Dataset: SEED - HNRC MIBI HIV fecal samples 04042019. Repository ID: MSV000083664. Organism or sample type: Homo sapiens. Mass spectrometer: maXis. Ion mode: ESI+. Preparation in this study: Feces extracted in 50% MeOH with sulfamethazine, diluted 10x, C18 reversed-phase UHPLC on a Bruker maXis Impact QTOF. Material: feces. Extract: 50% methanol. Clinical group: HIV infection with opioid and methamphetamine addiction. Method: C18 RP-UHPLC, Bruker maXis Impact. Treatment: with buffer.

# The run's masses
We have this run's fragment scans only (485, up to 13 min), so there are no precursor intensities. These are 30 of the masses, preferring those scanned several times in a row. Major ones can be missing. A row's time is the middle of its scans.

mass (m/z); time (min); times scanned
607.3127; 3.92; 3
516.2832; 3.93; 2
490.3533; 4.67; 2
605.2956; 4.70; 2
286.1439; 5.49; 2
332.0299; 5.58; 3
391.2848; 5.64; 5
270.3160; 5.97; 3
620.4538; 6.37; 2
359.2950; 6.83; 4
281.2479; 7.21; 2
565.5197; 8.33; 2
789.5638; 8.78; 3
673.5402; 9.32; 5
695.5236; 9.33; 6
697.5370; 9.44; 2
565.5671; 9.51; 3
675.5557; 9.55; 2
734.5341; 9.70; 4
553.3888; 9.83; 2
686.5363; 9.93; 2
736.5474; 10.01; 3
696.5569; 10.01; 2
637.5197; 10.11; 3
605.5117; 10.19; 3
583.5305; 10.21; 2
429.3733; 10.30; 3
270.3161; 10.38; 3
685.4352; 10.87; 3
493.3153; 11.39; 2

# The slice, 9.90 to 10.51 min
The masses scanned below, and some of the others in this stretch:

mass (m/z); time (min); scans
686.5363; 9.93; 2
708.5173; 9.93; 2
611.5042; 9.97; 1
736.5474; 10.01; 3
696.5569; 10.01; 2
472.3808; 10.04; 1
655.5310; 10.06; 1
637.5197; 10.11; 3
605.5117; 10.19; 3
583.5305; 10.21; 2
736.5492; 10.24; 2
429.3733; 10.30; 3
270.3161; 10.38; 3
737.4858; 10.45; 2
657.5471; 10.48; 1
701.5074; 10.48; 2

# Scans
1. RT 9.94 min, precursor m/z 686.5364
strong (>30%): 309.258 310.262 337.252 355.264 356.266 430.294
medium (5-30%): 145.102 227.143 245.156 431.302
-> C42H72NO6+; most likely C42H71NO6 as [M+H]+. No structure assigned. Estimated probability 0.96. Likely class: Steroids and steroid derivatives.
Chance of each structure for C42H71NO6 [M+H]+:
CCCCCCCCCCCCCCCC(=O)OC1CCC2(C)C(CCC3C2CC(=O)C2(C)C(C(C)CCC(=O)NCC(=O)O)CCC32)C1 (in silico) (18%)
none of these (82%)
Annotated peaks:
m/z 431.302 C26H41NO4+•
m/z 430.294 C26H40NO4+
m/z 355.264 C24H35O2+
m/z 337.252 C24H33O+
m/z 309.258 C23H33+
m/z 227.143 C16H19O+
m/z 145.102 C11H13+

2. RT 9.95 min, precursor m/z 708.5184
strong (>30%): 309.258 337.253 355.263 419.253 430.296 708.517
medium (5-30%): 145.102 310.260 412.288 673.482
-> Elutes with scan 1, and together they fit one molecule, C42H71NO6, as [M+H]+ there and [M+Na]+ here. That would make the ion C42H71NNaO6+.
Annotated peaks:
m/z 708.517 C42H71NNaO6+ (precursor)
m/z 430.296 C26H40NO4+
m/z 355.263 C24H35O2+
m/z 337.253 C24H33O+
m/z 309.258 C23H33+

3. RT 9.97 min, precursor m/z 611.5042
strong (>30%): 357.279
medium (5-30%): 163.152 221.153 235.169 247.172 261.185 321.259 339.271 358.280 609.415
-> Best ion formula, uncertain: C40H67O4+. Estimated probability 0.86.
Annotated peaks:
m/z 357.279 C24H37O2+
m/z 321.259 C24H33+
m/z 261.185 C17H25O2+
m/z 235.169 C15H23O2+
m/z 221.153 C14H21O2+

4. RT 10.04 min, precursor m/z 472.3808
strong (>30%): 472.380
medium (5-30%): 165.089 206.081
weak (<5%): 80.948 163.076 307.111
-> Best ion formula, uncertain: C30H50NO3+. A better scan would help confirm this.

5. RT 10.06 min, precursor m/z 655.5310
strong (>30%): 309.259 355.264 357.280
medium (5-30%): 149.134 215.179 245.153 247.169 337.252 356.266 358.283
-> C42H71O5+; most likely C42H70O5 as [M+H]+. No structure assigned. Estimated probability 0.92. Likely class: Steroids and steroid derivatives.
Chance of each structure for C42H70O5 [M+H]+:
12-keto lithocholic acid-oleic acid, CCCCCCCCC=CCCCCCCCC(=O)OC1CCC2(C)C(CCC3C2CC(=O)C2(C)C(C(C)CCC(=O)O)CCC32)C1 (in silico) (19%)
none of these (81%)
Annotated peaks:
m/z 357.280 C24H37O2+
m/z 337.252 C24H33O+
m/z 247.169 C16H23O2+
m/z 245.153 C16H21O2+
m/z 215.179 C16H23+

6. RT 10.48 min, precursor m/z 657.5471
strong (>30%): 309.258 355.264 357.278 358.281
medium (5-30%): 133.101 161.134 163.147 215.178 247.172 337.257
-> C42H73O5+; most likely C42H72O5 as [M+H]+. No structure assigned. Estimated probability 0.76. Likely class: Steroids and steroid derivatives. A better scan would help confirm this.
Chance of each structure for C42H72O5 [M+H]+:
CCCCCCCCC=CCCCCCCCC(=O)OC1CCC2(C)C(CCC3C2CC(O)C2(C)C(C(C)CCC(=O)O)CCC32)C1 (26%)
CCCCCCCCC=CCCCCCCCC(=O)OC1CCC2(C)C(C1)CC(O)C1C2CCC2(C)C(C(C)CCC(=O)O)CCC12 (in silico) (6%)
none of these (68%)
Annotated peaks:
m/z 357.278 C24H37O2+
m/z 355.264 C24H35O2+
m/z 309.258 C23H33+
m/z 163.147 C12H19+
m/z 133.101 C10H13+

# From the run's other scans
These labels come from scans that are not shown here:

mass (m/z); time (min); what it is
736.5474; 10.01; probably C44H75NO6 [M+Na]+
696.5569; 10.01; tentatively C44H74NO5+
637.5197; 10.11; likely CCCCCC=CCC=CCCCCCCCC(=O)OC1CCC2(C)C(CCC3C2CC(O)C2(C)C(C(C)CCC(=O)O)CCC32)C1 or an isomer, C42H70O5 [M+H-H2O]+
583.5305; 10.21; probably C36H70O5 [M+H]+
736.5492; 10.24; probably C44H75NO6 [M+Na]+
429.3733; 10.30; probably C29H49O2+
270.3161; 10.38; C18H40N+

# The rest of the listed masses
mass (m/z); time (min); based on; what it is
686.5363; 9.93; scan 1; probably C42H71NO6 [M+H]+
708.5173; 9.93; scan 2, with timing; probably [M+Na]+ of the molecule that gives 686.5363 (C42H71NO6)
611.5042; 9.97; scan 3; tentatively C40H67O4+
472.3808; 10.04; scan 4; tentatively C30H50NO3+
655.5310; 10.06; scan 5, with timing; probably [M+H]+ of the molecule that gives 637.5197 (C42H70O5)
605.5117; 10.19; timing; probably [M+Na]+ of the molecule that gives 583.5305 (C36H70O5)
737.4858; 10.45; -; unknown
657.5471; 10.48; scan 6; probably C42H72O5 [M+H]+
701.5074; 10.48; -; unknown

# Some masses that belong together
- At 9.93 min, 2 masses probably come from one molecule, C42H71NO6: 686.5363 [M+H]+ and 708.5173 [M+Na]+.
- At 10.11 min, 2 masses probably come from one molecule, likely CCCCCC=CCC=CCCCCCCCC(=O)OC1CCC2(C)C(CCC3C2CC(O)C2(C)C(C(C)CCC(=O)O)CCC32)C1 or an isomer (C42H70O5): 637.5197 [M+H-H2O]+ and 655.5310 [M+H]+.
- At 10.21 min, 2 masses probably come from one molecule, C36H70O5: 583.5305 [M+H]+ and 605.5117 [M+Na]+.